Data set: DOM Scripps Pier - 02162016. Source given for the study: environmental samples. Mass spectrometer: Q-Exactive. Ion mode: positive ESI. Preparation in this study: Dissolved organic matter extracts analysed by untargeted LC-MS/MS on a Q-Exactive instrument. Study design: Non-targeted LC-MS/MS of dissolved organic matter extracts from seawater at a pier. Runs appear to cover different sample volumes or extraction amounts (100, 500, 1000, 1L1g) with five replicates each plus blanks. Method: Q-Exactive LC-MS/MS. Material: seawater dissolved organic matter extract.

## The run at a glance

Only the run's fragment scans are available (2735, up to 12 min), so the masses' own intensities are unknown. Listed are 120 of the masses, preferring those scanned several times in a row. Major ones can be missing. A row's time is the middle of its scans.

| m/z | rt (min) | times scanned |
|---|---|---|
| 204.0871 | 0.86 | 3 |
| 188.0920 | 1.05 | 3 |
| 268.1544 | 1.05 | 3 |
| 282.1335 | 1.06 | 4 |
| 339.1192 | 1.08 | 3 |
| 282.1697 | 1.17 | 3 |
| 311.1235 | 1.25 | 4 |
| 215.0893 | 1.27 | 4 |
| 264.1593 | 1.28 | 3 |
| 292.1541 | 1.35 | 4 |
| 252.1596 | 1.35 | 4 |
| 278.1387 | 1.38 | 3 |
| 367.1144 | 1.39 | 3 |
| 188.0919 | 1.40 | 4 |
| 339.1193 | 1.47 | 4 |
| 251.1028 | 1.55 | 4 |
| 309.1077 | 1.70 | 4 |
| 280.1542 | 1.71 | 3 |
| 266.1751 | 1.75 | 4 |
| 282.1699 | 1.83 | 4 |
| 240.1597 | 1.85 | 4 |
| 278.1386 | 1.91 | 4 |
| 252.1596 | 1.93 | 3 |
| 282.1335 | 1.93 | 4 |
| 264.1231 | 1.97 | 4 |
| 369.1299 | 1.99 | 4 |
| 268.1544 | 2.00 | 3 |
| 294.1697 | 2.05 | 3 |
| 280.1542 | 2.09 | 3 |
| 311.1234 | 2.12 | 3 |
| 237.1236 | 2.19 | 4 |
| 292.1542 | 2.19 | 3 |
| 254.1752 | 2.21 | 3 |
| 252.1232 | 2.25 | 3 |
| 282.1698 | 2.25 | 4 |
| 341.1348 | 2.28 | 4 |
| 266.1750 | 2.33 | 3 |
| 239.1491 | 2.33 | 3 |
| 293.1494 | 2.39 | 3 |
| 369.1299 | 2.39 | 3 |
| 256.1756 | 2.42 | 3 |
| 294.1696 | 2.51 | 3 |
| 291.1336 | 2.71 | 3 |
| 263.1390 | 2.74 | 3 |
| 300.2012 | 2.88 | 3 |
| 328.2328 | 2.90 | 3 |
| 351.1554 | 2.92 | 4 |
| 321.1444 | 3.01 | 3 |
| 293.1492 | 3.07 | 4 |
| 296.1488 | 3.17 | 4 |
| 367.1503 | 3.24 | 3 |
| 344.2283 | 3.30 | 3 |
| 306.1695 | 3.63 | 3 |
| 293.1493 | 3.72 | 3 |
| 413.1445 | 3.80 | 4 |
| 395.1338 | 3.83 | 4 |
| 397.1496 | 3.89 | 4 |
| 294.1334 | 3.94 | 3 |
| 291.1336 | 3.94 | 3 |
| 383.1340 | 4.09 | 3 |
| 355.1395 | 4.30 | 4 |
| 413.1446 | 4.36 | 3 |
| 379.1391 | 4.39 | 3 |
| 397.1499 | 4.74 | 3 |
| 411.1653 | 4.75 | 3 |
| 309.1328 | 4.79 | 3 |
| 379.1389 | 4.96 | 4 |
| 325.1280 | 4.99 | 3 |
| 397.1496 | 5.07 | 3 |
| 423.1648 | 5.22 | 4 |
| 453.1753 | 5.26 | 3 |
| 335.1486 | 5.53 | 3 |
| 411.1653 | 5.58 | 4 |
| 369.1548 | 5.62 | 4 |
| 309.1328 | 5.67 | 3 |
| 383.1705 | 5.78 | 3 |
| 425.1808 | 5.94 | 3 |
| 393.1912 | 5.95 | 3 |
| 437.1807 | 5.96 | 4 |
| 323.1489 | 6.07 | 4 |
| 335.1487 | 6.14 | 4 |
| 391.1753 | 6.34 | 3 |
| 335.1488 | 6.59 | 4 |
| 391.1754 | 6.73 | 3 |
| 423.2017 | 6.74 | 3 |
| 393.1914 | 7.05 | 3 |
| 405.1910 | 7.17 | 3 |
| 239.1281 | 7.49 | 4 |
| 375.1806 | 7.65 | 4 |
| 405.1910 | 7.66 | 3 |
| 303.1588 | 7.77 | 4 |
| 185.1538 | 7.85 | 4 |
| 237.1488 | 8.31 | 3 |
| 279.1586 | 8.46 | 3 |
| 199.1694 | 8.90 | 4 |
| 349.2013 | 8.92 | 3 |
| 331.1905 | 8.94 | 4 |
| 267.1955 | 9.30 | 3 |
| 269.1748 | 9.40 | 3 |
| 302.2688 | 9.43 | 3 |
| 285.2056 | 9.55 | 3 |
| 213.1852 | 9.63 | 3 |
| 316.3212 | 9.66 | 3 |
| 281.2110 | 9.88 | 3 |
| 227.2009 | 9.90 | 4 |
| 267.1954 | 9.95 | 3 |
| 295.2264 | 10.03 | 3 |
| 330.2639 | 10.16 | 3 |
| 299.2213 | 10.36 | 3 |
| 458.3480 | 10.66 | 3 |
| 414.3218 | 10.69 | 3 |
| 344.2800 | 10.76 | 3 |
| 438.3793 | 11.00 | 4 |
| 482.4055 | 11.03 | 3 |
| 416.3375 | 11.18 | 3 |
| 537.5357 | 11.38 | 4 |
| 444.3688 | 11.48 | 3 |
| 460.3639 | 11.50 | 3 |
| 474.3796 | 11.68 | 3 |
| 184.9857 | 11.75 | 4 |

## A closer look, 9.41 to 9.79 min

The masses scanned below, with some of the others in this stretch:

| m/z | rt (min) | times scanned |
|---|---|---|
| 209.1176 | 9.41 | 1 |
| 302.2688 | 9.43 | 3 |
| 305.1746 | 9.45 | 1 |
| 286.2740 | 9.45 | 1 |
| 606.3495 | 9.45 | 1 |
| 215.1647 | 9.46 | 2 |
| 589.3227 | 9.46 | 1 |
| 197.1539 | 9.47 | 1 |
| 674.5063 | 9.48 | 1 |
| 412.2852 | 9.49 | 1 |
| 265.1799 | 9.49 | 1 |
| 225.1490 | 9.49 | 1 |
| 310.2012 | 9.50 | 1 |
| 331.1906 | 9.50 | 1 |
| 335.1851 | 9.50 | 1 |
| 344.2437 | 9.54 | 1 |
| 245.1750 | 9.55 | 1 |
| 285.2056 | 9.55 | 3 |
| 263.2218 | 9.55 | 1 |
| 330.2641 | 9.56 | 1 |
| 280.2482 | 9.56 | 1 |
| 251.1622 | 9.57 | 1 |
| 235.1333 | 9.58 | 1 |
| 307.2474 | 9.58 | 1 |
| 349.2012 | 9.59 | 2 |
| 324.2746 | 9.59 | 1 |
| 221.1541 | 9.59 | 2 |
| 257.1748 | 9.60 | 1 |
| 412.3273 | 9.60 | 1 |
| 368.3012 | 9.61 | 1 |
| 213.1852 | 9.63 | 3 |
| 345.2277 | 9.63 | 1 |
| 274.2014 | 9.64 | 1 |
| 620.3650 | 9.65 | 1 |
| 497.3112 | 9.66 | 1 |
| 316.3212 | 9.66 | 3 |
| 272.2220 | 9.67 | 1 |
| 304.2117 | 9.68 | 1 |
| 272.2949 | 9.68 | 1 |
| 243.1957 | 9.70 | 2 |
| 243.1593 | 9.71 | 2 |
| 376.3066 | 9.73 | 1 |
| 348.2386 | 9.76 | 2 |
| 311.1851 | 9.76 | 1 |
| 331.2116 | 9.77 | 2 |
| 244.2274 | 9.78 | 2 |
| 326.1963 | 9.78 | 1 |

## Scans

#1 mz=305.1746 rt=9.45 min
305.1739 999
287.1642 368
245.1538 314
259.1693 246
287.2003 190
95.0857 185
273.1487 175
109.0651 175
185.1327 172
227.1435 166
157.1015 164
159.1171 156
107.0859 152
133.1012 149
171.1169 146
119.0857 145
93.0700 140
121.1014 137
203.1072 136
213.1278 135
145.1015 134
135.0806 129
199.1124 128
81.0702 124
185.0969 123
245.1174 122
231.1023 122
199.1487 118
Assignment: Composition C18H25O4+; not identified further.
Assigned peaks:
- 81.0702: C6H9+
- 93.0700: C7H9+
- 95.0857: C7H11+
- 107.0859: C8H11+ (loss of C10H14O4)
- 109.0651: C7H9O+ (loss of C11H16O3)
- 119.0857: C9H11+ (loss of C9H14O4)
- 121.1014: C9H13+ (loss of C9H12O4)
- 133.1012: C10H13+ (loss of C8H12O4)
- 135.0806: C9H11O+ (loss of C9H14O3)
- 145.1015: C11H13+ (loss of C7H12O4)
- 157.1015: C12H13+ (loss of C6H12O4)
- 159.1171: C12H15+ (loss of C6H10O4)
- 171.1169: C13H15+ (loss of C5H10O4)
- 185.0969: C13H13O+ (loss of C5H12O3)
- 185.1327: C14H17+ (loss of C4H8O4)
- 199.1124: C14H15O+ (loss of C4H10O3)
- 199.1487: C15H19+ (loss of C3H6O4)
- 203.1072: C13H15O2+ (loss of C5H10O2)
- 213.1278: C15H17O+ (loss of C3H8O3)
- 227.1435: C16H19O+ (loss of C2H6O3)
- 231.1023: C14H15O3+ (loss of C4H10O)
- 245.1174: C15H17O3+ (loss of C3H8O)
- 245.1538: C16H21O2+ (loss of C2H4O2)
- 259.1693: C17H23O2+ (loss of CH2O2)
- 273.1487: C17H21O3+ (loss of CH4O)
- 287.1642: C18H23O3+ (loss of H2O)
- 305.1739: C18H25O4+ (precursor)

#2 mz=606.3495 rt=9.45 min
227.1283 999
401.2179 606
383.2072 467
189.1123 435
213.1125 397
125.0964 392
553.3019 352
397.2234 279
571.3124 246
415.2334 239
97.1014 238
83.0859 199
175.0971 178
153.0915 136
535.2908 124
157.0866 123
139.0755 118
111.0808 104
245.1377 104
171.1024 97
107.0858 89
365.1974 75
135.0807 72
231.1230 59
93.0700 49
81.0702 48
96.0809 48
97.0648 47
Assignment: Best ion formula, uncertain: C29H52NO12+.
Assigned peaks:
- 81.0702: C6H9+
- 83.0859: C6H11+
- 93.0700: C7H9+
- 97.0648: C6H9O+
- 97.1014: C7H13+
- 107.0858: C8H11+
- 111.0808: C7H11O+
- 125.0964: C8H13O+
- 135.0807: C9H11O+
- 139.0755: C8H11O2+
- 153.0915: C9H13O2+
- 157.0866: C8H13O3+
- 171.1024: C9H15O3+
- 175.0971: C8H15O4+
- 189.1123: C9H17O4+
- 213.1125: C11H17O4+
- 227.1283: C12H19O4+
- 231.1230: C11H19O5+
- 245.1377: C12H21O5+
- 383.2072: C20H31O7+
- 397.2234: C21H33O7+
- 401.2179: C20H33O8+
- 415.2334: C21H35O8+ (loss of C8H17NO4)
- 535.2908: C29H43O9+
- 553.3019: C29H45O10+ (loss of 2 H2O + NH3)
- 571.3124: C29H47O11+ (loss of H2O + NH3)

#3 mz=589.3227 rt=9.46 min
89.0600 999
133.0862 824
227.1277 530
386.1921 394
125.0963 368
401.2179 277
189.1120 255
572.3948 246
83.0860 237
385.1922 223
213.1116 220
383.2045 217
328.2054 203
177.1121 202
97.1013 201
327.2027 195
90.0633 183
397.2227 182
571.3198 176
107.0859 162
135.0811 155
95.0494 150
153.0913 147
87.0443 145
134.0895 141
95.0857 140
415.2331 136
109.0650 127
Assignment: Best ion formula, uncertain: C29H49O12+.
Assigned peaks:
- 83.0860: C6H11+
- 87.0443: C4H7O2+
- 89.0600: C4H9O2+
- 95.0494: C6H7O+
- 95.0857: C7H11+
- 97.1013: C7H13+
- 107.0859: C8H11+
- 109.0650: C7H9O+
- 125.0963: C8H13O+
- 133.0862: C6H13O3+
- 135.0811: C9H11O+
- 153.0913: C9H13O2+
- 177.1121: C8H17O4+
- 189.1120: C9H17O4+
- 213.1116: C11H17O4+
- 227.1277: C12H19O4+
- 327.2027: C14H31O8+
- 397.2227: C21H33O7+ (loss of C8H16O5)
- 401.2179: C20H33O8+ (loss of C9H16O4)
- 415.2331: C21H35O8+ (loss of C8H14O4)

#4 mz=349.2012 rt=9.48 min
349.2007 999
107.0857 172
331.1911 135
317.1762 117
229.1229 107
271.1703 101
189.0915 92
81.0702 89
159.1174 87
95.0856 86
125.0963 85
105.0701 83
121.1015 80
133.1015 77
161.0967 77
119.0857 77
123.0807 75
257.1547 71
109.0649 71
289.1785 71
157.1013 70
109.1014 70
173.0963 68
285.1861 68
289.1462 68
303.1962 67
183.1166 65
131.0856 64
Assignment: Composition C20H29O5+; not identified further.
Assigned peaks:
- 81.0702: C6H9+
- 95.0856: C7H11+
- 105.0701: C8H9+
- 107.0857: C8H11+
- 109.0649: C7H9O+
- 109.1014: C8H13+
- 119.0857: C9H11+
- 121.1015: C9H13+
- 123.0807: C8H11O+
- 125.0963: C8H13O+
- 131.0856: C10H11+
- 133.1015: C10H13+
- 157.1013: C12H13+ (loss of C8H16O5)
- 159.1174: C12H15+ (loss of C8H14O5)
- 161.0967: C11H13O+ (loss of C9H16O4)
- 173.0963: C12H13O+ (loss of C8H16O4)
- 183.1166: C14H15+ (loss of C6H14O5)
- 189.0915: C12H13O2+ (loss of C8H16O3)
- 229.1229: C15H17O2+ (loss of C5H12O3)
- 257.1547: C17H21O2+ (loss of C3H8O3)
- 271.1703: C18H23O2+ (loss of C2H6O3)
- 285.1861: C19H25O2+ (loss of CH2O2 + H2O)
- 303.1962: C19H27O3+ (loss of CH2O2)
- 317.1762: C19H25O4+ (loss of CH4O)
- 331.1911: C20H27O4+ (loss of H2O)
- 349.2007: C20H29O5+ (precursor)

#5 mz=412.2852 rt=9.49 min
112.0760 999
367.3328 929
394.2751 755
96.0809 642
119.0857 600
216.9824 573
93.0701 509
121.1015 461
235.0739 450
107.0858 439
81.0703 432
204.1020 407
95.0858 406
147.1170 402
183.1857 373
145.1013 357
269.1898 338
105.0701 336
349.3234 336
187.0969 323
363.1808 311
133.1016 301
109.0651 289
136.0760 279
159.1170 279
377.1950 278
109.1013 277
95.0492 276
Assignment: Best ion formula, uncertain: C26H38NO3+.
Assigned peaks:
- 81.0703: C6H9+
- 93.0701: C7H9+
- 95.0492: C6H7O+
- 95.0858: C7H11+
- 96.0809: C6H10N+
- 105.0701: C8H9+
- 107.0858: C8H11+
- 109.0651: C7H9O+
- 109.1013: C8H13+
- 112.0760: C6H10NO+
- 119.0857: C9H11+
- 121.1015: C9H13+
- 133.1016: C10H13+
- 136.0760: C8H10NO+
- 145.1013: C11H13+
- 147.1170: C11H15+
- 159.1170: C12H15+
- 204.1020: C12H14NO2+
- 269.1898: C19H25O+ (loss of C7H13NO2)
- 394.2751: C26H36NO2+ (loss of H2O)

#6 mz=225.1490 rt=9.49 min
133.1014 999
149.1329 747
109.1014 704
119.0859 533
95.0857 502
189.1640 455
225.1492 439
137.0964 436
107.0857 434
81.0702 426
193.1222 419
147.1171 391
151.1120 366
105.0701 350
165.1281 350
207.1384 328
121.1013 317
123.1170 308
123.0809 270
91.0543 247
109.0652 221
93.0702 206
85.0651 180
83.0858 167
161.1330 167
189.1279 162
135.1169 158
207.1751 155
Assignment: Composition C13H21O3+; not identified further.
Assigned peaks:
- 81.0702: C6H9+ (loss of C7H12O3)
- 83.0858: C6H11+ (loss of C7H10O3)
- 85.0651: C5H9O+ (loss of C8H12O2)
- 91.0543: C7H7+ (loss of C6H14O3)
- 93.0702: C7H9+ (loss of C6H12O3)
- 95.0857: C7H11+ (loss of C6H10O3)
- 105.0701: C8H9+ (loss of C5H12O3)
- 107.0857: C8H11+ (loss of C5H10O3)
- 109.0652: C7H9O+ (loss of C6H12O2)
- 109.1014: C8H13+ (loss of C5H8O3)
- 119.0859: C9H11+ (loss of C4H10O3)
- 121.1013: C9H13+ (loss of C4H8O3)
- 123.0809: C8H11O+ (loss of C5H10O2)
- 123.1170: C9H15+ (loss of C4H6O3)
- 133.1014: C10H13+ (loss of C3H8O3)
- 135.1169: C10H15+ (loss of C3H6O3)
- 137.0964: C9H13O+ (loss of C4H8O2)
- 147.1171: C11H15+ (loss of C2H6O3)
- 149.1329: C11H17+ (loss of C2H4O3)
- 151.1120: C10H15O+ (loss of C3H6O2)
- 161.1330: C12H17+ (loss of CH2O2 + H2O)
- 165.1281: C11H17O+ (loss of C2H4O2)
- 189.1279: C13H17O+ (loss of 2 H2O)
- 193.1222: C12H17O2+ (loss of CH4O)
- 207.1384: C13H19O2+ (loss of H2O)
- 225.1492: C13H21O3+ (precursor)

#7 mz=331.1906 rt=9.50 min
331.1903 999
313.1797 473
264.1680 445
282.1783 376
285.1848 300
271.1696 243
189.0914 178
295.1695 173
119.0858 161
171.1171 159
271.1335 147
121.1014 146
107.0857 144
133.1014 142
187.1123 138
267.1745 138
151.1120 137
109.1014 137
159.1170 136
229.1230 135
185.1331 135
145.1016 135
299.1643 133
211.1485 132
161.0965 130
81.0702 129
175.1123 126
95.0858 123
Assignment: Composition C20H27O4+; not identified further.
Assigned peaks:
- 81.0702: C6H9+
- 95.0858: C7H11+
- 107.0857: C8H11+
- 109.1014: C8H13+
- 119.0858: C9H11+
- 121.1014: C9H13+
- 133.1014: C10H13+ (loss of C10H14O4)
- 145.1016: C11H13+ (loss of C9H14O4)
- 151.1120: C10H15O+ (loss of C10H12O3)
- 159.1170: C12H15+ (loss of C8H12O4)
- 161.0965: C11H13O+ (loss of C9H14O3)
- 171.1171: C13H15+ (loss of C7H12O4)
- 175.1123: C12H15O+ (loss of C8H12O3)
- 185.1331: C14H17+ (loss of C6H10O4)
- 187.1123: C13H15O+ (loss of C7H12O3)
- 189.0914: C12H13O2+ (loss of C8H14O2)
- 211.1485: C16H19+ (loss of C4H8O4)
- 229.1230: C15H17O2+ (loss of C5H10O2)
- 267.1745: C19H23O+ (loss of CH2O2 + H2O)
- 271.1335: C17H19O3+ (loss of C3H8O)
- 271.1696: C18H23O2+ (loss of C2H4O2)
- 285.1848: C19H25O2+ (loss of CH2O2)
- 295.1695: C20H23O2+ (loss of 2 H2O)
- 299.1643: C19H23O3+ (loss of CH4O)
- 313.1797: C20H25O3+ (loss of H2O)
- 331.1903: C20H27O4+ (precursor)

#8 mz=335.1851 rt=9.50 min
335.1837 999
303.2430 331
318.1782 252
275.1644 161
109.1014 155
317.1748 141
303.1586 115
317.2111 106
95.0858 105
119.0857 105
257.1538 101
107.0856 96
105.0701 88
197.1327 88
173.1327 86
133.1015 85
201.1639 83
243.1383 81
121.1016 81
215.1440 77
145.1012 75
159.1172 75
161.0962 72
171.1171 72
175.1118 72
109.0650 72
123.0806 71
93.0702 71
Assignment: Precursor loses H2O to 317.1748, CH4O to 303.1586, C2H4O2 to 275.1644, C6H10O5 to 173.1327. Low-mass fragments fit 173.1327 C13H17+, 171.1171 C13H15+, 159.1172 C12H15+, 145.1012 C11H13+, 133.1015 C10H13+, 123.0806 C8H11O+, 121.1016 C9H13+, 119.0857 C9H11+, 109.1014 C8H13+, 109.0650 C7H9O+, 107.0856 C8H11+, 105.0701 C8H9+, 95.0858 C7H11+, 93.0702 C7H9+.

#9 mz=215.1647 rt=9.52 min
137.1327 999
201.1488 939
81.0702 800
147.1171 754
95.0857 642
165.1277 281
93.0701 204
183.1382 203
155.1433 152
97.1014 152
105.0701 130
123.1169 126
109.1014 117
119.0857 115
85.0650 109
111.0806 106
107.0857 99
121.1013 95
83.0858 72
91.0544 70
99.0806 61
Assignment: Likely formula C12H22O3 ([M+H]+, ion C12H23O3+).
Assigned peaks:
- 81.0702: C6H9+ (loss of C6H14O3)
- 83.0858: C6H11+ (loss of C6H12O3)
- 85.0650: C5H9O+ (loss of C7H14O2)
- 91.0544: C7H7+
- 93.0701: C7H9+
- 95.0857: C7H11+ (loss of C5H12O3)
- 97.1014: C7H13+ (loss of C5H10O3)
- 99.0806: C6H11O+ (loss of C6H12O2)
- 105.0701: C8H9+
- 107.0857: C8H11+
- 109.1014: C8H13+ (loss of C4H10O3)
- 111.0806: C7H11O+ (loss of C5H12O2)
- 119.0857: C9H11+
- 121.1013: C9H13+
- 123.1169: C9H15+ (loss of C3H8O3)
- 137.1327: C10H17+ (loss of C2H6O3)
- 147.1171: C11H15+
- 155.1433: C10H19O+ (loss of C2H4O2)
- 165.1277: C11H17O+
- 183.1382: C11H19O2+ (loss of CH4O)
- 201.1488: C11H21O3+ (loss of CH2)

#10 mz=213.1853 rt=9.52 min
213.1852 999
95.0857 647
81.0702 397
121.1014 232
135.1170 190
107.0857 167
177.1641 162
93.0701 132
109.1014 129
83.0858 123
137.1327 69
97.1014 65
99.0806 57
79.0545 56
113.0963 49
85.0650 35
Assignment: Likely formula C13H24O2 ([M+H]+, ion C13H25O2+).
Assigned peaks:
- 79.0545: C6H7+
- 81.0702: C6H9+ (loss of C7H16O2)
- 83.0858: C6H11+ (loss of C7H14O2)
- 85.0650: C5H9O+ (loss of C8H16O)
- 93.0701: C7H9+
- 95.0857: C7H11+ (loss of C6H14O2)
- 97.1014: C7H13+ (loss of C6H12O2)
- 99.0806: C6H11O+ (loss of C7H14O)
- 107.0857: C8H11+
- 109.1014: C8H13+ (loss of C5H12O2)
- 113.0963: C7H13O+ (loss of C6H12O)
- 135.1170: C10H15+
- 137.1327: C10H17+ (loss of C3H8O2)
- 177.1641: C13H21+ (loss of 2 H2O)
- 213.1852: C13H25O2+ (precursor)

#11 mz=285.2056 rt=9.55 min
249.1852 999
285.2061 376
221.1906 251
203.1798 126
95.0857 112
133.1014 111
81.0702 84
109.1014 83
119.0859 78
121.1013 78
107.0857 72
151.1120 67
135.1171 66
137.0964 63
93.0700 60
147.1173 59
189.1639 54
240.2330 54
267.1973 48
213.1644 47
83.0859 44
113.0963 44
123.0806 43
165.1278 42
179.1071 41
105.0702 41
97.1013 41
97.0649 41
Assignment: Composition C16H29O4+; not identified further.
Assigned peaks:
- 81.0702: C6H9+
- 83.0859: C6H11+
- 93.0700: C7H9+ (loss of C9H20O4)
- 95.0857: C7H11+ (loss of C9H18O4)
- 97.0649: C6H9O+ (loss of C10H20O3)
- 97.1013: C7H13+ (loss of C9H16O4)
- 105.0702: C8H9+
- 107.0857: C8H11+ (loss of C8H18O4)
- 109.1014: C8H13+ (loss of C8H16O4)
- 113.0963: C7H13O+ (loss of C9H16O3)
- 119.0859: C9H11+
- 121.1013: C9H13+ (loss of C7H16O4)
- 123.0806: C8H11O+ (loss of C8H18O3)
- 133.1014: C10H13+
- 135.1171: C10H15+ (loss of C6H14O4)
- 137.0964: C9H13O+ (loss of C7H16O3)
- 147.1173: C11H15+
- 151.1120: C10H15O+ (loss of C6H14O3)
- 165.1278: C11H17O+ (loss of C5H12O3)
- 189.1639: C14H21+
- 203.1798: C15H23+
- 213.1644: C16H21+
- 221.1906: C15H25O+ (loss of CH2O2 + H2O)
- 249.1852: C16H25O2+ (loss of 2 H2O)
- 285.2061: C16H29O4+ (precursor)

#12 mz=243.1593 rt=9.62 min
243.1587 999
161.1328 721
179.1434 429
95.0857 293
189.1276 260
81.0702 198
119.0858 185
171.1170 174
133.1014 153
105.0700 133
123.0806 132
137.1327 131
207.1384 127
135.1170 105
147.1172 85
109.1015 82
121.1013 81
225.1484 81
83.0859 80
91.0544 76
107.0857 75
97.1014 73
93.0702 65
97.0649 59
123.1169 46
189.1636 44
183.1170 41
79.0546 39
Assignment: Composition C13H23O4+; not identified further. Likely class: Fatty Acyls.
Assigned peaks:
- 79.0546: C6H7+ (loss of C7H16O4)
- 81.0702: C6H9+ (loss of C7H14O4)
- 83.0859: C6H11+ (loss of C7H12O4)
- 91.0544: C7H7+
- 93.0702: C7H9+ (loss of C6H14O4)
- 95.0857: C7H11+ (loss of C6H12O4)
- 97.0649: C6H9O+ (loss of C7H14O3)
- 97.1014: C7H13+ (loss of C6H10O4)
- 105.0700: C8H9+
- 107.0857: C8H11+ (loss of C5H12O4)
- 109.1015: C8H13+ (loss of C5H10O4)
- 119.0858: C9H11+
- 121.1013: C9H13+ (loss of C4H10O4)
- 123.0806: C8H11O+ (loss of C5H12O3)
- 123.1169: C9H15+ (loss of C4H8O4)
- 133.1014: C10H13+
- 135.1170: C10H15+ (loss of C3H8O4)
- 137.1327: C10H17+ (loss of C3H6O4)
- 147.1172: C11H15+
- 161.1328: C12H17+
- 171.1170: C13H15+
- 179.1434: C12H19O+ (loss of CH2O2 + H2O)
- 189.1276: C13H17O+ (loss of 3 H2O)
- 207.1384: C13H19O2+ (loss of 2 H2O)
- 225.1484: C13H21O3+ (loss of H2O)
- 243.1587: C13H23O4+ (precursor)

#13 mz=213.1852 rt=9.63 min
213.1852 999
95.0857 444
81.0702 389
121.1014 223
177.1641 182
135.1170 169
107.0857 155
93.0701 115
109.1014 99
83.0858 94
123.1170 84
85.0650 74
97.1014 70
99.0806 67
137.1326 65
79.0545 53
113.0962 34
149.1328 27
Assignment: Likely formula C13H24O2 ([M+H]+, ion C13H25O2+).
Assigned peaks:
- 79.0545: C6H7+
- 81.0702: C6H9+ (loss of C7H16O2)
- 83.0858: C6H11+ (loss of C7H14O2)
- 85.0650: C5H9O+ (loss of C8H16O)
- 93.0701: C7H9+
- 95.0857: C7H11+ (loss of C6H14O2)
- 97.1014: C7H13+ (loss of C6H12O2)
- 99.0806: C6H11O+ (loss of C7H14O)
- 107.0857: C8H11+
- 109.1014: C8H13+ (loss of C5H12O2)
- 113.0962: C7H13O+ (loss of C6H12O)
- 123.1170: C9H15+ (loss of C4H10O2)
- 135.1170: C10H15+
- 137.1326: C10H17+ (loss of C3H8O2)
- 149.1328: C11H17+
- 177.1641: C13H21+ (loss of 2 H2O)
- 213.1852: C13H25O2+ (precursor)

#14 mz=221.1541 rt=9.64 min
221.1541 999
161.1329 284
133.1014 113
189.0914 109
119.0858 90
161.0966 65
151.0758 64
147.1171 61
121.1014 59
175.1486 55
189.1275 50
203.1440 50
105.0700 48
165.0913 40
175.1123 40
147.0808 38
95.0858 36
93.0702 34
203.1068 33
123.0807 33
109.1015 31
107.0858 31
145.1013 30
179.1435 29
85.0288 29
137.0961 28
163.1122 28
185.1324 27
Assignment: Composition C14H21O2+; not identified further.
Assigned peaks:
- 85.0288: C4H5O2+ (loss of C10H16)
- 93.0702: C7H9+ (loss of C7H12O2)
- 95.0858: C7H11+ (loss of C7H10O2)
- 105.0700: C8H9+ (loss of C6H12O2)
- 107.0858: C8H11+ (loss of C6H10O2)
- 109.1015: C8H13+ (loss of C6H8O2)
- 119.0858: C9H11+ (loss of C5H10O2)
- 121.1014: C9H13+ (loss of C5H8O2)
- 123.0807: C8H11O+ (loss of C6H10O)
- 133.1014: C10H13+ (loss of C4H8O2)
- 137.0961: C9H13O+ (loss of C5H8O)
- 145.1013: C11H13+ (loss of C3H8O2)
- 147.0808: C10H11O+ (loss of C4H10O)
- 147.1171: C11H15+ (loss of C3H6O2)
- 151.0758: C9H11O2+ (loss of C5H10)
- 161.0966: C11H13O+ (loss of C3H8O)
- 161.1329: C12H17+ (loss of C2H4O2)
- 163.1122: C11H15O+ (loss of C3H6O)
- 165.0913: C10H13O2+ (loss of C4H8)
- 175.1123: C12H15O+ (loss of C2H6O)
- 175.1486: C13H19+ (loss of CH2O2)
- 179.1435: C12H19O+ (loss of C2H2O)
- 185.1324: C14H17+ (loss of 2 H2O)
- 189.1275: C13H17O+ (loss of CH4O)
- 203.1440: C14H19O+ (loss of H2O)
- 221.1541: C14H21O2+ (precursor)

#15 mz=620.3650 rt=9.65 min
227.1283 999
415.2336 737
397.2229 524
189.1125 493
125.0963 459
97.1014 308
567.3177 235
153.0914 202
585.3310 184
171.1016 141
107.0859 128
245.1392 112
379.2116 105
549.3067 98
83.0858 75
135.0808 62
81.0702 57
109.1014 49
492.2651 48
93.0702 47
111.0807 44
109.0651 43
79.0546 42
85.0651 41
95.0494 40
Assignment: Best ion formula, uncertain: C30H54NO12+.
Assigned peaks:
- 79.0546: C6H7+
- 81.0702: C6H9+
- 83.0858: C6H11+
- 85.0651: C5H9O+
- 93.0702: C7H9+
- 95.0494: C6H7O+
- 97.1014: C7H13+
- 107.0859: C8H11+
- 109.0651: C7H9O+
- 109.1014: C8H13+
- 111.0807: C7H11O+
- 125.0963: C8H13O+
- 135.0808: C9H11O+
- 153.0914: C9H13O2+
- 171.1016: C9H15O3+
- 189.1125: C9H17O4+
- 227.1283: C12H19O4+
- 245.1392: C12H21O5+
- 397.2229: C21H33O7+
- 415.2336: C21H35O8+
- 549.3067: C30H45O9+
- 567.3177: C30H47O10+ (loss of 2 H2O + NH3)

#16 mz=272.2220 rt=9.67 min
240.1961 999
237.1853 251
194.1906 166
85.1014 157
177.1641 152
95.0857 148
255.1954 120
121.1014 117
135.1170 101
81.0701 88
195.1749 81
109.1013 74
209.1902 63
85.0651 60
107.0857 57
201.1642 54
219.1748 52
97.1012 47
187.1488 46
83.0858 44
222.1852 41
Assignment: Composition C15H30NO3+; not identified further.
Assigned peaks:
- 81.0701: C6H9+ (loss of C9H21NO3)
- 83.0858: C6H11+ (loss of C9H19NO3)
- 85.0651: C5H9O+ (loss of C10H21NO2)
- 85.1014: C6H13+ (loss of C9H17NO3)
- 95.0857: C7H11+ (loss of C8H19NO3)
- 97.1012: C7H13+ (loss of C8H17NO3)
- 107.0857: C8H11+
- 109.1013: C8H13+ (loss of C7H17NO3)
- 121.1014: C9H13+
- 135.1170: C10H15+
- 177.1641: C13H21+
- 187.1488: C14H19+
- 194.1906: C13H24N+ (loss of C2H6O3)
- 195.1749: C13H23O+ (loss of C2H7NO2)
- 201.1642: C15H21+
- 209.1902: C14H25O+ (loss of CH5NO2)
- 219.1748: C15H23O+ (loss of 2 H2O + NH3)
- 222.1852: C14H24NO+
- 237.1853: C15H25O2+ (loss of H2O + NH3)
- 240.1961: C14H26NO2+ (loss of CH4O)
- 255.1954: C15H27O3+ (loss of NH3)

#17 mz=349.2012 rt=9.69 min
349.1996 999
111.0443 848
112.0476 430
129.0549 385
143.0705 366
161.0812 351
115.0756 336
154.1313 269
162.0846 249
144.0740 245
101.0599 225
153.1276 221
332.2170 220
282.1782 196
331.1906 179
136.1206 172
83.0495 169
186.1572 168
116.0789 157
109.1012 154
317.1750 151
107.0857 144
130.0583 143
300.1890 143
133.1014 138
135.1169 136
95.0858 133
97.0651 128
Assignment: Composition C20H29O5+; not identified further.
Assigned peaks:
- 83.0495: C5H7O+
- 95.0858: C7H11+
- 97.0651: C6H9O+
- 101.0599: C5H9O2+
- 107.0857: C8H11+
- 109.1012: C8H13+
- 111.0443: C6H7O2+
- 115.0756: C6H11O2+
- 129.0549: C6H9O3+
- 133.1014: C10H13+
- 135.1169: C10H15+
- 143.0705: C7H11O3+
- 153.1276: C10H17O+ (loss of C10H12O4)
- 161.0812: C7H13O4+ (loss of C13H16O)
- 317.1750: C19H25O4+ (loss of CH4O)
- 331.1906: C20H27O4+ (loss of H2O)
- 349.1996: C20H29O5+ (precursor)

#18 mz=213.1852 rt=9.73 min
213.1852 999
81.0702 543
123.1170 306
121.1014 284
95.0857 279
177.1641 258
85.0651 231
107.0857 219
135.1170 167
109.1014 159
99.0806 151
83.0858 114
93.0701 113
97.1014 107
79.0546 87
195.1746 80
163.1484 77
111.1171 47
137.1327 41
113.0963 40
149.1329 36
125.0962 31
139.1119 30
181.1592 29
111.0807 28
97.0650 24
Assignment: Likely formula C13H24O2 ([M+H]+, ion C13H25O2+).
Assigned peaks:
- 79.0546: C6H7+
- 81.0702: C6H9+ (loss of C7H16O2)
- 83.0858: C6H11+ (loss of C7H14O2)
- 85.0651: C5H9O+ (loss of C8H16O)
- 93.0701: C7H9+
- 95.0857: C7H11+ (loss of C6H14O2)
- 97.0650: C6H9O+ (loss of C7H16O)
- 97.1014: C7H13+ (loss of C6H12O2)
- 99.0806: C6H11O+ (loss of C7H14O)
- 107.0857: C8H11+
- 109.1014: C8H13+ (loss of C5H12O2)
- 111.0807: C7H11O+ (loss of C6H14O)
- 111.1171: C8H15+ (loss of C5H10O2)
- 113.0963: C7H13O+ (loss of C6H12O)
- 123.1170: C9H15+ (loss of C4H10O2)
- 125.0962: C8H13O+ (loss of C5H12O)
- 135.1170: C10H15+
- 137.1327: C10H17+ (loss of C3H8O2)
- 139.1119: C9H15O+ (loss of C4H10O)
- 149.1329: C11H17+
- 163.1484: C12H19+
- 177.1641: C13H21+ (loss of 2 H2O)
- 181.1592: C12H21O+ (loss of CH4O)
- 195.1746: C13H23O+ (loss of H2O)
- 213.1852: C13H25O2+ (precursor)

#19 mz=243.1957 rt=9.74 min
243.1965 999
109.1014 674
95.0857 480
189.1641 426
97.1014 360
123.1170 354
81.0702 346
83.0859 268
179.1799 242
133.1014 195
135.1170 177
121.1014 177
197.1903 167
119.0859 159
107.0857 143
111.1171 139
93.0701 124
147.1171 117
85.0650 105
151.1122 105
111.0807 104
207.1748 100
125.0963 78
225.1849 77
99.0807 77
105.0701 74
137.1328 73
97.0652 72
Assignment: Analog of 12-Hydroxy lauric acid (O=C(O)CCCCCCCCCCCO); mass difference +26.0157, +C2H2. Formula C14H26O3, [M+H]+. The scaffold is a hypothesis.
Assigned peaks:
- 81.0702: C6H9+ (loss of C8H18O3)
- 83.0859: C6H11+ (loss of C8H16O3)
- 85.0650: C5H9O+ (loss of C9H18O2)
- 93.0701: C7H9+
- 95.0857: C7H11+ (loss of C7H16O3)
- 97.0652: C6H9O+ (loss of C8H18O2)
- 97.1014: C7H13+ (loss of C7H14O3)
- 99.0807: C6H11O+ (loss of C8H16O2)
- 105.0701: C8H9+
- 107.0857: C8H11+
- 109.1014: C8H13+ (loss of C6H14O3)
- 111.0807: C7H11O+ (loss of C7H16O2)
- 111.1171: C8H15+ (loss of C6H12O3)
- 119.0859: C9H11+
- 121.1014: C9H13+
- 123.1170: C9H15+ (loss of C5H12O3)
- 125.0963: C8H13O+ (loss of C6H14O2)
- 133.1014: C10H13+
- 137.1328: C10H17+ (loss of C4H10O3)
- 147.1171: C11H15+
- 189.1641: C14H21+ (loss of 3 H2O)
- 207.1748: C14H23O+ (loss of 2 H2O)
- 225.1849: C14H25O2+ (loss of H2O)
- 243.1965: C14H27O3+ (precursor)

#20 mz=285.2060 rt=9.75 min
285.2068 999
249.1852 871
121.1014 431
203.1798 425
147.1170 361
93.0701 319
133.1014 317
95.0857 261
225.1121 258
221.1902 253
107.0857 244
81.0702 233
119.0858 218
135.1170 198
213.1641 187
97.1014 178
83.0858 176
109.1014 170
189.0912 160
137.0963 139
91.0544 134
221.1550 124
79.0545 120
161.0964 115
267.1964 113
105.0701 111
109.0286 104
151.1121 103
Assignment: Composition C16H29O4+; not identified further.
Assigned peaks:
- 79.0545: C6H7+
- 81.0702: C6H9+
- 83.0858: C6H11+
- 91.0544: C7H7+
- 93.0701: C7H9+ (loss of C9H20O4)
- 95.0857: C7H11+ (loss of C9H18O4)
- 97.1014: C7H13+ (loss of C9H16O4)
- 105.0701: C8H9+
- 107.0857: C8H11+ (loss of C8H18O4)
- 109.0286: C6H5O2+
- 109.1014: C8H13+ (loss of C8H16O4)
- 119.0858: C9H11+
- 121.1014: C9H13+ (loss of C7H16O4)
- 133.1014: C10H13+
- 135.1170: C10H15+ (loss of C6H14O4)
- 137.0963: C9H13O+ (loss of C7H16O3)
- 147.1170: C11H15+
- 151.1121: C10H15O+ (loss of C6H14O3)
- 203.1798: C15H23+
- 213.1641: C16H21+
- 221.1902: C15H25O+ (loss of CH2O2 + H2O)
- 249.1852: C16H25O2+ (loss of 2 H2O)
- 267.1964: C16H27O3+ (loss of H2O)
- 285.2068: C16H29O4+ (precursor)

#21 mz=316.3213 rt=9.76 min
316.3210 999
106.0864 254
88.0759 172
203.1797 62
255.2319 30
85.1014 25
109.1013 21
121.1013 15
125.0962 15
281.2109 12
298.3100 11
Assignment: Composition C19H42NO2+; not identified further.
Assigned peaks:
- 85.1014: C6H13+
- 109.1013: C8H13+
- 121.1013: C9H13+
- 125.0962: C8H13O+
- 298.3100: C19H40NO+ (loss of H2O)
- 316.3210: C19H42NO2+ (precursor)

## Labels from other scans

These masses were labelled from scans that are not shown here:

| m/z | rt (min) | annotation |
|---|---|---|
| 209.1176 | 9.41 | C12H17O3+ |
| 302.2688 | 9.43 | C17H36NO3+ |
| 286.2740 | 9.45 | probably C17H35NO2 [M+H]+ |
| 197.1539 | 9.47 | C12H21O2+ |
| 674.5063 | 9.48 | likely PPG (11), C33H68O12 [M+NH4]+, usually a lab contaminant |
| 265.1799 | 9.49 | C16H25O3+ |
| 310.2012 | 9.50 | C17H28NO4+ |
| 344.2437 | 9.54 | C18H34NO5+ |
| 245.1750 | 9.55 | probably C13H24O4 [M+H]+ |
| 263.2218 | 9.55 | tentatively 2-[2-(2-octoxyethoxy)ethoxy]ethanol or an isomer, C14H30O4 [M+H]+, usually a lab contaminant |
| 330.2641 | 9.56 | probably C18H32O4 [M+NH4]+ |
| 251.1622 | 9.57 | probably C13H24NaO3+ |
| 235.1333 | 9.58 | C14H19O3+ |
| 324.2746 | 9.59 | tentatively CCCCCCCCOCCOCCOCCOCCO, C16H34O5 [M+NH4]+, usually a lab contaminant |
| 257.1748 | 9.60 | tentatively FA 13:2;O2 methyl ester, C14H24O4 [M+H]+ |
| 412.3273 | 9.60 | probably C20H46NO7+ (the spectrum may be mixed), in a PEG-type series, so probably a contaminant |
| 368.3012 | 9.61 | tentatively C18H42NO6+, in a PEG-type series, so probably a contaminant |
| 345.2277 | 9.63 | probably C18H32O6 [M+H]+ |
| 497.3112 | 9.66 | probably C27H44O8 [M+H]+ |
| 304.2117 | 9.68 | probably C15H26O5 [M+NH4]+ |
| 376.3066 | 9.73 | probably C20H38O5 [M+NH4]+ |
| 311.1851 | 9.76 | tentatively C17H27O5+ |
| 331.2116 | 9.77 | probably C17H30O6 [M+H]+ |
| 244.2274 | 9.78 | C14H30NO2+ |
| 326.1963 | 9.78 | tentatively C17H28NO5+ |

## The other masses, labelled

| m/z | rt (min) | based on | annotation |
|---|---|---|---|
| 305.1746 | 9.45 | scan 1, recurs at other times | C18H25O4+ (perhaps background, or a peak's tail) |
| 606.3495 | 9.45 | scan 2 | tentatively C29H52NO12+ |
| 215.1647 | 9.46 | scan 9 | probably C12H22O3 [M+H]+ |
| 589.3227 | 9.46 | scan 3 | tentatively C29H49O12+ |
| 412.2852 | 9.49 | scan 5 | tentatively C26H38NO3+ |
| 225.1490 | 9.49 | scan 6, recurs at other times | C13H21O3+ (perhaps background, or a peak's tail) |
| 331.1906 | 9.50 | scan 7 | C20H27O4+ |
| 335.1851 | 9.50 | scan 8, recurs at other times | unlabelled (perhaps background, or a peak's tail) |
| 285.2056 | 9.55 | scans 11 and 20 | C16H29O4+ |
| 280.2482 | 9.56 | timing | probably [M+NH4]+ of the molecule that gives 263.2218 (tentatively 2-[2-(2-octoxyethoxy)ethoxy]ethanol or an isomer), usually a lab contaminant |
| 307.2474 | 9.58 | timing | probably [M+H]+ of the molecule that gives 324.2746 (tentatively CCCCCCCCOCCOCCOCCOCCO), usually a lab contaminant |
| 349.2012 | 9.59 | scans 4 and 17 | C20H29O5+ |
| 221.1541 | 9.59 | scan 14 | C14H21O2+ |
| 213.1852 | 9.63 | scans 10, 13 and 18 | probably C13H24O2 [M+H]+ |
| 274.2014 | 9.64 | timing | probably [M+NH4]+ of the molecule that gives 257.1748 (tentatively FA 13:2;O2 methyl ester) |
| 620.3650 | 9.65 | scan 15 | tentatively C30H54NO12+ |
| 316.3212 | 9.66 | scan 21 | C19H42NO2+ |
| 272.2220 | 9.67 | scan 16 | C15H30NO3+ |
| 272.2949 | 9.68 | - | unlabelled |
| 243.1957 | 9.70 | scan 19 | probably C14H26O3 [M+H]+ |
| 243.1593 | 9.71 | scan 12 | C13H23O4+ |
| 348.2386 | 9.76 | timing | probably [M+NH4]+ of the molecule that gives 331.2116 (C17H30O6) |

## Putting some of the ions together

- At 9.55 min, 2 masses probably come from one molecule, tentatively 2-[2-(2-octoxyethoxy)ethoxy]ethanol or an isomer (C14H30O4), usually a lab contaminant: 263.2218 [M+H]+ and 280.2482 [M+NH4]+.
- At 9.59 min, 2 masses probably come from one molecule, tentatively CCCCCCCCOCCOCCOCCOCCO (C16H34O5), usually a lab contaminant: 324.2746 [M+NH4]+ and 307.2474 [M+H]+.
- At 9.60 min, 2 masses probably come from one molecule, tentatively FA 13:2;O2 methyl ester (C14H24O4): 257.1748 [M+H]+ and 274.2014 [M+NH4]+.
- At 9.77 min, 2 masses probably come from one molecule, C17H30O6: 331.2116 [M+H]+ and 348.2386 [M+NH4]+.